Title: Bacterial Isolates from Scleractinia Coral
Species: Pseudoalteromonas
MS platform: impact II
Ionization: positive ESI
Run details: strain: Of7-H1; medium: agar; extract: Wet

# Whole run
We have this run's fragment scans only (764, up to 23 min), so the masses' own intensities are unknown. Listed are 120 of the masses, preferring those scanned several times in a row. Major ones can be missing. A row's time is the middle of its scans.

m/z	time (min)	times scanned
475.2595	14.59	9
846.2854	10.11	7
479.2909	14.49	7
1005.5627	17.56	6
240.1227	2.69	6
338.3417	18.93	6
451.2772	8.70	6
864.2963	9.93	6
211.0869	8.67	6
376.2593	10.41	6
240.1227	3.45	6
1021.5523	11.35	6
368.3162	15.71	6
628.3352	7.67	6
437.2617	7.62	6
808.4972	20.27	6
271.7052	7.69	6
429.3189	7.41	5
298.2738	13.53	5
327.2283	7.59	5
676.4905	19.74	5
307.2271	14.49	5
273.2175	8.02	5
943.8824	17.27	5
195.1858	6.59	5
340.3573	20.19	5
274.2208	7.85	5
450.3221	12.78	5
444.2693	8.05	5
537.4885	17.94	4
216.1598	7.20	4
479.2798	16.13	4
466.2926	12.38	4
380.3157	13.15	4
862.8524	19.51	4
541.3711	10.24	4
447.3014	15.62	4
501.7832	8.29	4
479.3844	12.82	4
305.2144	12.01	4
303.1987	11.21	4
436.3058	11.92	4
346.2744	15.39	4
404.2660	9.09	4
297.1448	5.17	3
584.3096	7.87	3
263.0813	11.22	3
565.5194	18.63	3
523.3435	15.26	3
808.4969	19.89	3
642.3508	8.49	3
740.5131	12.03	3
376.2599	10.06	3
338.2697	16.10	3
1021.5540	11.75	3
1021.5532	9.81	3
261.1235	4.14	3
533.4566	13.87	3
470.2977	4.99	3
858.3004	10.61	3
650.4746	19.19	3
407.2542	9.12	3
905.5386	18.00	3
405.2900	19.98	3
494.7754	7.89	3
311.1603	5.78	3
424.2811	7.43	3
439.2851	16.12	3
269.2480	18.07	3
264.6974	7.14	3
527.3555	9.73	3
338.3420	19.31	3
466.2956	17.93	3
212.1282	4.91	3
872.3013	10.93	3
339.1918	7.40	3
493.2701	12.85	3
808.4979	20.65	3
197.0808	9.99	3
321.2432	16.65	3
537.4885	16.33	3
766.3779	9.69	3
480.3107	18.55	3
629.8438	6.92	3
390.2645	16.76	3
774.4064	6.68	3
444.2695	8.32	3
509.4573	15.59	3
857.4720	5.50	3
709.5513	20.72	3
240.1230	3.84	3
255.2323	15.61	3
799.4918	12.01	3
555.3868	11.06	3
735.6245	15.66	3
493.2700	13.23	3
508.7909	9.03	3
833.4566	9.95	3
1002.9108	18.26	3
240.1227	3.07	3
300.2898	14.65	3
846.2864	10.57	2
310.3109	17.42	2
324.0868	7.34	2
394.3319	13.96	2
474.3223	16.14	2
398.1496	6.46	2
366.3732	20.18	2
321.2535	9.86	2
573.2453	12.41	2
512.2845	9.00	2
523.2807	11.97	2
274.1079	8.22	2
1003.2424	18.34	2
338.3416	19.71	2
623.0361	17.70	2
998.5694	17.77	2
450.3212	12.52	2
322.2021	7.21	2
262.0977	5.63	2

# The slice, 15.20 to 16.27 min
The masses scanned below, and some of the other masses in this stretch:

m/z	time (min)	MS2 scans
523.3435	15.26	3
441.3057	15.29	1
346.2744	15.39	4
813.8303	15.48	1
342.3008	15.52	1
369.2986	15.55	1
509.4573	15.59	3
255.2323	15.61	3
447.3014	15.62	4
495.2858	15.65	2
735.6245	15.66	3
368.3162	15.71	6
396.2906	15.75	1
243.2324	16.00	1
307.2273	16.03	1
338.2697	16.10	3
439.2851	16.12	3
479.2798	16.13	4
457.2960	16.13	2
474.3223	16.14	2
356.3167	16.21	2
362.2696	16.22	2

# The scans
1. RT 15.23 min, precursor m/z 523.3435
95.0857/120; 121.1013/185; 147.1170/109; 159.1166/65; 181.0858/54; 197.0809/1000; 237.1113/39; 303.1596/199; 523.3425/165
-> Small ions: 159.1166 C12H15+, 147.1170 C11H15+, 121.1013 C9H13+, 95.0857 C7H11+. Candidate ion formulas, none certain: C33H47O5+, score 0.35. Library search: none.

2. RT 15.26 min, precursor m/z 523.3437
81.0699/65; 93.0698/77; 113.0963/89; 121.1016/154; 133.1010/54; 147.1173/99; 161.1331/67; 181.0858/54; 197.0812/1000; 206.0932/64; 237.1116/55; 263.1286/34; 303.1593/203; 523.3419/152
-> Small ions: 161.1331 C12H17+, 147.1173 C11H15+, 133.1010 C10H13+, 121.1016 C9H13+, 113.0963 C7H13O+, 93.0698 C7H9+, 81.0699 C6H9+. Candidate ion formulas, none certain: C33H47O5+, score 0.29. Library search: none.

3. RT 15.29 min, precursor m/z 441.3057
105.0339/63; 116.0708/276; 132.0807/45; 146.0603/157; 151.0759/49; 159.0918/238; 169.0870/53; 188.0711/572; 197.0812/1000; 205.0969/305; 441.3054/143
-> Small ions: 159.0918 C10H11N2+, 116.0708 C5H10NO2+. Possible markers: 159.0918 (tryptophan immonium). Formula: undetermined. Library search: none.

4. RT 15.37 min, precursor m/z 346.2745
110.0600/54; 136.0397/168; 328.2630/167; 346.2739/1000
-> Likely formula C22H35NO2 ([M+H]+, ion C22H36NO2+).
Peak formulas, by exact mass:
  110.0600 = C6H8NO+
  136.0397 = C7H6NO2+
  328.2630 = C22H34NO+ loss of H2O
  346.2739 = precursor

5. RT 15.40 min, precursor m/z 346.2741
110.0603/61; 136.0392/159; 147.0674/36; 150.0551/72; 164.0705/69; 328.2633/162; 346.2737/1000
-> Likely formula C22H35NO2 ([M+H]+, ion C22H36NO2+).
Peak formulas, by exact mass:
  110.0603 = C6H8NO+
  136.0392 = C7H6NO2+
  147.0674 = C9H9NO+•
  150.0551 = C8H8NO2+
  164.0705 = C9H10NO2+
  328.2633 = C22H34NO+ loss of H2O
  346.2737 = precursor

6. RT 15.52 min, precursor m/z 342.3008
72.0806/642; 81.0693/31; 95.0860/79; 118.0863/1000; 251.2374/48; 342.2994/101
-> [M+H]+ of C20H39NO3; a weak lead is 2-(pentadecanoylamino)pentanoic acid, CCCCCCCCCCCCCCC(=O)NC(CCC)C(=O)O or something close to it. Likely class: Carboxylic acids and derivatives.
Ranked candidates for C20H39NO3 [M+H]+:
  2-(pentadecanoylamino)pentanoic acid, CCCCCCCCCCCCCCC(=O)NC(CCC)C(=O)O, p=35%
  something else, p=65%
Peak formulas, by exact mass:
  72.0806 = C4H10N+
  95.0860 = C7H11+
  118.0863 = C5H12NO2+
  251.2374 = C17H31O+ loss of C3H9NO2
  342.2994 = precursor

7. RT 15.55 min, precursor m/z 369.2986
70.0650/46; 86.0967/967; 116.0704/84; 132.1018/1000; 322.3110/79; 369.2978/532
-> Small ions: 116.0704 C5H10NO2+, 86.0967 C5H12N+. Possible markers: 86.0967 (leucine or isoleucine immonium). Formula: undetermined. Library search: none.

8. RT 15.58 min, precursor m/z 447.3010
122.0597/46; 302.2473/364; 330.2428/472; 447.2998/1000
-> Best ion formula, uncertain: C29H39N2O2+.
Peak formulas, by exact mass:
  122.0597 = C7H8NO+
  302.2473 = C20H32NO+
  330.2428 = C21H32NO2+
  447.2998 = precursor

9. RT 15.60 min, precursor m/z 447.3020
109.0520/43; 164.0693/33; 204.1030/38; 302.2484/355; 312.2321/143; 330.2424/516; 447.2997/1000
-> Best ion formula, uncertain: C29H39N2O2+. This scan alone may not settle the call.
Peak formulas, by exact mass:
  204.1030 = C12H14NO2+
  302.2484 = C20H32NO+
  312.2321 = C21H30NO+
  330.2424 = C21H32NO2+
  447.2997 = precursor

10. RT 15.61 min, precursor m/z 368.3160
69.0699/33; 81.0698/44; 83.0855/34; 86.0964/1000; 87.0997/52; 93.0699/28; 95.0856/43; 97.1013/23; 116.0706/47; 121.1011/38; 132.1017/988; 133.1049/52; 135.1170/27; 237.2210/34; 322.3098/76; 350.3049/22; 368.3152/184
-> The ion is C22H42NO3+. Likely class: Carboxylic acids and derivatives.
Peak formulas, by exact mass:
  81.0698 = C6H9+
  86.0964 = C5H12N+
  95.0856 = C7H11+
  116.0706 = C5H10NO2+
  132.1017 = C6H14NO2+
  322.3098 = C21H40NO+ loss of CH2O2
  368.3152 = precursor

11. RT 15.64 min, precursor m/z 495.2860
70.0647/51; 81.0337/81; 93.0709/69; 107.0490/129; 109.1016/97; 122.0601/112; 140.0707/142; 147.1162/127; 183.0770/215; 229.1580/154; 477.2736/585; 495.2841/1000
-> Likely formula C29H38N2O5 ([M+H]+, ion C29H39N2O5+).
Ranked candidates for C29H38N2O5 [M+H]+:
  Ikarugamycin epoxide, CCC1C(C)CC2C3CC4C=CC(O)=C5C(=O)NC(CCCNC(=O)C=CCC4C3C3OC3C12)C5=O, p=10%
  Xanthobaccin C, CCC1CC2CC3C4CC=CC(=O)NCCCC5NC(=O)C(=C5O)C(=O)C=CC4CC(=O)C3C2C1C, p=10%
  something else, p=80%
Peak formulas, by exact mass:
  70.0647 = C4H8N+
  81.0337 = C5H5O+
  93.0709 = C7H9+
  107.0490 = C7H7O+
  109.1016 = C8H13+
  122.0601 = C7H8NO+
  140.0707 = C7H10NO2+
  147.1162 = C11H15+
  183.0770 = C8H11N2O3+
  229.1580 = C16H21O+
  477.2736 = C29H37N2O4+ loss of H2O
  495.2841 = precursor

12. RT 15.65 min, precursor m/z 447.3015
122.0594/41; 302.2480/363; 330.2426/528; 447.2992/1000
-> Best ion formula, uncertain: C29H39N2O2+.
Peak formulas, by exact mass:
  122.0594 = C7H8NO+
  302.2480 = C20H32NO+
  330.2426 = C21H32NO2+
  447.2992 = precursor

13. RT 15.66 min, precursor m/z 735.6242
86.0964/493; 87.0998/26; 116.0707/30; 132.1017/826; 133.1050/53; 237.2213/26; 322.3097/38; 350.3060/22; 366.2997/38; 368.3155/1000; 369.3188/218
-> The ion is C44H83N2O6+. Likely class: Carboxylic acids and derivatives.
Peak formulas, by exact mass:
  86.0964 = C5H12N+
  132.1017 = C6H14NO2+
  368.3155 = C22H42NO3+

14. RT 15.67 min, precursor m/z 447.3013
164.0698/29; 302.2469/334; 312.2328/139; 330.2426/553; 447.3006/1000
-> Best ion formula, uncertain: C29H39N2O2+. This scan alone may not settle the call.
Peak formulas, by exact mass:
  164.0698 = C9H10NO2+
  302.2469 = C20H32NO+
  312.2328 = C21H30NO+
  330.2426 = C21H32NO2+
  447.3006 = precursor

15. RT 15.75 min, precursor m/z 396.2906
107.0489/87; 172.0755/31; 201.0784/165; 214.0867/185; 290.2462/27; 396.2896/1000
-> Best ion formula, uncertain: C26H38NO2+.
Peak formulas, by exact mass:
  107.0489 = C7H7O+
  172.0755 = C11H10NO+
  201.0784 = C12H11NO2+•
  214.0867 = C13H12NO2+
  290.2462 = C19H32NO+
  396.2896 = precursor

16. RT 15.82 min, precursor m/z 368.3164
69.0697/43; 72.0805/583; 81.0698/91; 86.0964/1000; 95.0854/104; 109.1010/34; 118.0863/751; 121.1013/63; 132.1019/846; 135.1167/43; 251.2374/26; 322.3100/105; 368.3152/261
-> A weak lead: FA 16:1 amide of leucine, C22H41NO3, [M+H]+.
Peak formulas, by exact mass:
  69.0697 = C5H9+
  72.0805 = C4H10N+
  81.0698 = C6H9+
  86.0964 = C5H12N+
  95.0854 = C7H11+
  118.0863 = C5H12NO2+
  121.1013 = C9H13+
  132.1019 = C6H14NO2+
  135.1167 = C10H15+
  322.3100 = C21H40NO+ loss of CH2O2
  368.3152 = precursor

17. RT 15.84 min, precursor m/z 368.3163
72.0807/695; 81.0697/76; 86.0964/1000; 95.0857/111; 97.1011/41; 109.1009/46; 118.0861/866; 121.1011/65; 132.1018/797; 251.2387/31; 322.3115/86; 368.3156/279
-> A weak lead: FA 16:1 amide of leucine, C22H41NO3, [M+H]+.
Peak formulas, by exact mass:
  72.0807 = C4H10N+
  81.0697 = C6H9+
  86.0964 = C5H12N+
  95.0857 = C7H11+
  97.1011 = C7H13+
  109.1009 = C8H13+
  118.0861 = C5H12NO2+
  121.1011 = C9H13+
  132.1018 = C6H14NO2+
  322.3115 = C21H40NO+ loss of CH2O2
  368.3156 = precursor

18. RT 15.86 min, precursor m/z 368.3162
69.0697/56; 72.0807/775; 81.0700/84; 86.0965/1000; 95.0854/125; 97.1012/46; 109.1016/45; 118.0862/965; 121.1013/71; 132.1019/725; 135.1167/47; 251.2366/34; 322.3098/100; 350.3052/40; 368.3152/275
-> A weak lead: FA 16:1 amide of leucine, C22H41NO3, [M+H]+.
Peak formulas, by exact mass:
  69.0697 = C5H9+
  72.0807 = C4H10N+
  81.0700 = C6H9+
  86.0965 = C5H12N+
  95.0854 = C7H11+
  97.1012 = C7H13+
  109.1016 = C8H13+
  118.0862 = C5H12NO2+
  121.1013 = C9H13+
  132.1019 = C6H14NO2+
  135.1167 = C10H15+
  322.3098 = C21H40NO+ loss of CH2O2
  368.3152 = precursor

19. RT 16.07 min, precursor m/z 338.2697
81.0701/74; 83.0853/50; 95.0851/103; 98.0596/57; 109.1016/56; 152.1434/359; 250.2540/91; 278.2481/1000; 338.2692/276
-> The ion is C20H36NO3+.
Peak formulas, by exact mass:
  81.0701 = C6H9+
  83.0853 = C6H11+
  95.0851 = C7H11+
  98.0596 = C5H8NO+
  109.1016 = C8H13+
  152.1434 = C10H18N+
  250.2540 = C17H32N+ loss of C3H4O3
  278.2481 = C18H32NO+ loss of C2H4O2
  338.2692 = precursor

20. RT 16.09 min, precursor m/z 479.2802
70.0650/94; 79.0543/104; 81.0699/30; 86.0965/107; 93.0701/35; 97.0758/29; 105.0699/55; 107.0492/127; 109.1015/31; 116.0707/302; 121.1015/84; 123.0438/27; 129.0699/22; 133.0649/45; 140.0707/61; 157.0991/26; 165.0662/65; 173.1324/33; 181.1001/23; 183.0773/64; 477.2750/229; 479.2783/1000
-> Small ions: 173.1324 C13H17+, 129.0699 C10H9+, 121.1015 C9H13+, 116.0707 C5H10NO2+, 109.1015 C8H13+, 105.0699 C8H9+, 97.0758 C5H9N2+, 93.0701 C7H9+, 86.0965 C5H12N+, 81.0699 C6H9+, 79.0543 C6H7+, 70.0650 C4H8N+. Possible markers: 86.0965 (leucine or isoleucine immonium), 70.0650 (proline immonium). Formula: undetermined. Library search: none.

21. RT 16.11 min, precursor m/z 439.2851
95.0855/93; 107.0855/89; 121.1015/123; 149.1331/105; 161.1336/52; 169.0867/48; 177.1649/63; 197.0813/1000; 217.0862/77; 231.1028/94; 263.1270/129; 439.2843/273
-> Small ions: 149.1331 C11H17+, 121.1015 C9H13+, 107.0855 C8H11+, 95.0855 C7H11+. Formula: undetermined. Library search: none.

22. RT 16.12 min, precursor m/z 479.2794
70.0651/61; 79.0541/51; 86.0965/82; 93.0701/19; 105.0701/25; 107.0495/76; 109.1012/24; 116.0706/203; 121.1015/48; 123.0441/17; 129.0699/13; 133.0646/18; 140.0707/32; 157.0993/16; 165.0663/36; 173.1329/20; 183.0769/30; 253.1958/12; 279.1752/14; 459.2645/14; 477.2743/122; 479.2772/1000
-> Small ions: 173.1329 C13H17+, 129.0699 C10H9+, 121.1015 C9H13+, 116.0706 C5H10NO2+, 109.1012 C8H13+, 107.0495 C7H7O+, 105.0701 C8H9+, 93.0701 C7H9+, 86.0965 C5H12N+, 79.0541 C6H7+, 70.0651 C4H8N+. Possible markers: 86.0965 (leucine or isoleucine immonium), 70.0651 (proline immonium). Formula: undetermined. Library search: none.

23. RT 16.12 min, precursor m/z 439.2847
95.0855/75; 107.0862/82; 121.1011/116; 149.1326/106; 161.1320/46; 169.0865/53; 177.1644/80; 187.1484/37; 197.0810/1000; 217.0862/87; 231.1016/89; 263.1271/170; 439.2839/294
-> Candidate ion formulas, none certain: C28H39O4+, score 0.84. If right, neutral C28H38O4, [M+H]+. Assuming C28H39O4+: peaks explained: 263.1271 C15H19O4+, 231.1016 C14H15O3+, 217.0862 C13H13O3+, 197.0810 C10H13O4+, 177.1644 C13H21+, 169.0865 C9H13O3+, 161.1320 C12H17+, 149.1326 C11H17+, 121.1011 C9H13+, 107.0862 C8H11+, 95.0855 C7H11+. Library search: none.

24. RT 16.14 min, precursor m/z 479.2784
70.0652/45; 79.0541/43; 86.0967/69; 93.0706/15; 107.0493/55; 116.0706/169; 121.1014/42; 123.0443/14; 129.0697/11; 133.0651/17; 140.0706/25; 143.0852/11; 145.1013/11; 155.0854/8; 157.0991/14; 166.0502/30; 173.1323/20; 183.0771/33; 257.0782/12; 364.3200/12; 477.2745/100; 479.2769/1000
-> Small ions: 173.1323 C13H17+, 145.1013 C11H13+, 143.0852 C11H11+, 129.0697 C10H9+, 123.0443 C7H7O2+, 121.1014 C9H13+, 116.0706 C5H10NO2+, 93.0706 C7H9+, 86.0967 C5H12N+, 79.0541 C6H7+, 70.0652 C4H8N+. Possible markers: 86.0967 (leucine or isoleucine immonium), 70.0652 (proline immonium). Formula: undetermined. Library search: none.

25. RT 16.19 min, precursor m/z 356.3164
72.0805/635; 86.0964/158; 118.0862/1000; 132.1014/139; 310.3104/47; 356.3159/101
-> 2-(hexadecanoylamino)pentanoic acid, CCCCCCCCCCCCCCCC(=O)NC(CCC)C(=O)O or a close isomer (C21H41NO3, [M+H]+). Likely class: Carboxylic acids and derivatives.
Ranked candidates for C21H41NO3 [M+H]+:
  2-(hexadecanoylamino)pentanoic acid, CCCCCCCCCCCCCCCC(=O)NC(CCC)C(=O)O, p=5%
  N-Palmitoyl valine, CCCCCCCCCCCCCCCC(=O)NC(C(=O)O)C(C)C, p=5%
  something else, p=90%
Peak formulas, by exact mass:
  72.0805 = C4H10N+
  86.0964 = C5H12N+
  118.0862 = C5H12NO2+
  132.1014 = C6H14NO2+
  310.3104 = C20H40NO+ loss of CH2O2
  356.3159 = precursor

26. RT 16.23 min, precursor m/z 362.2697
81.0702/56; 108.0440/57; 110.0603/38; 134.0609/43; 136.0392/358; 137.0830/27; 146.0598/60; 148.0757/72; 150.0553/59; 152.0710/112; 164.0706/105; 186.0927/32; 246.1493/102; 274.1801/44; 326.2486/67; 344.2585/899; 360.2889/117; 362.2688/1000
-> The ion is C22H36NO3+.
Peak formulas, by exact mass:
  81.0702 = C6H9+
  108.0440 = C6H6NO+
  110.0603 = C6H8NO+
  134.0609 = C8H8NO+
  136.0392 = C7H6NO2+
  146.0598 = C9H8NO+
  148.0757 = C9H10NO+
  150.0553 = C8H8NO2+
  152.0710 = C8H10NO2+
  164.0706 = C9H10NO2+
  246.1493 = C15H20NO2+
  274.1801 = C17H24NO2+ loss of C5H12O
  326.2486 = C22H32NO+ loss of 2 H2O
  344.2585 = C22H34NO2+ loss of H2O
  362.2688 = precursor

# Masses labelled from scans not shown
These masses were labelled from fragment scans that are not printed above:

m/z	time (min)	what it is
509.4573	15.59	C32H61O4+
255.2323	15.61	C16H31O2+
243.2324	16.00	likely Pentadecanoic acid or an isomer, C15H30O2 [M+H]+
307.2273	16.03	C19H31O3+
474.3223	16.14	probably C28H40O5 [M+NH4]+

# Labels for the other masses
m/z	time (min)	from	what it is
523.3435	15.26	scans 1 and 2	unknown
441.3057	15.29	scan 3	unknown
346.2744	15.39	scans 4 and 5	probably C22H35NO2 [M+H]+
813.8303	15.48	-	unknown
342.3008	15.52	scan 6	tentatively 2-(pentadecanoylamino)pentanoic acid or an isomer, C20H39NO3 [M+H]+
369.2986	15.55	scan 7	unknown
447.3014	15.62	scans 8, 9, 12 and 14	tentatively C29H39N2O2+
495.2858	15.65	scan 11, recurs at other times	probably C29H38N2O5 [M+H]+ (perhaps background, or a peak's tail)
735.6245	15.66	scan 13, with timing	probably [2M+H]+ of the molecule that gives 368.3162 (tentatively FA 16:1 amide of leucine)
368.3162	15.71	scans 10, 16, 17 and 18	tentatively FA 16:1 amide of leucine, C22H41NO3 [M+H]+
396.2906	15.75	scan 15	tentatively C26H38NO2+
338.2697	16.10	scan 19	C20H36NO3+
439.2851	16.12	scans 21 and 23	unknown
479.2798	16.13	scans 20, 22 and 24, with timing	probably [M+Na]+ of the molecule that gives 474.3223 (C28H40O5)
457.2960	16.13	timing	probably [M+H]+ of the molecule that gives 474.3223 (C28H40O5)
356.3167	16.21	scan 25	2-(hexadecanoylamino)pentanoic acid or an isomer, C21H41NO3 [M+H]+
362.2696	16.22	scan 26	C22H36NO3+

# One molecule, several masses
- At 15.71 min, 2 masses probably come from one molecule, tentatively FA 16:1 amide of leucine (C22H41NO3): 368.3162 [M+H]+ and 735.6245 [2M+H]+.
- At 16.14 min, 3 masses probably come from one molecule, C28H40O5: 474.3223 [M+NH4]+, 457.2960 [M+H]+ and 479.2798 [M+Na]+.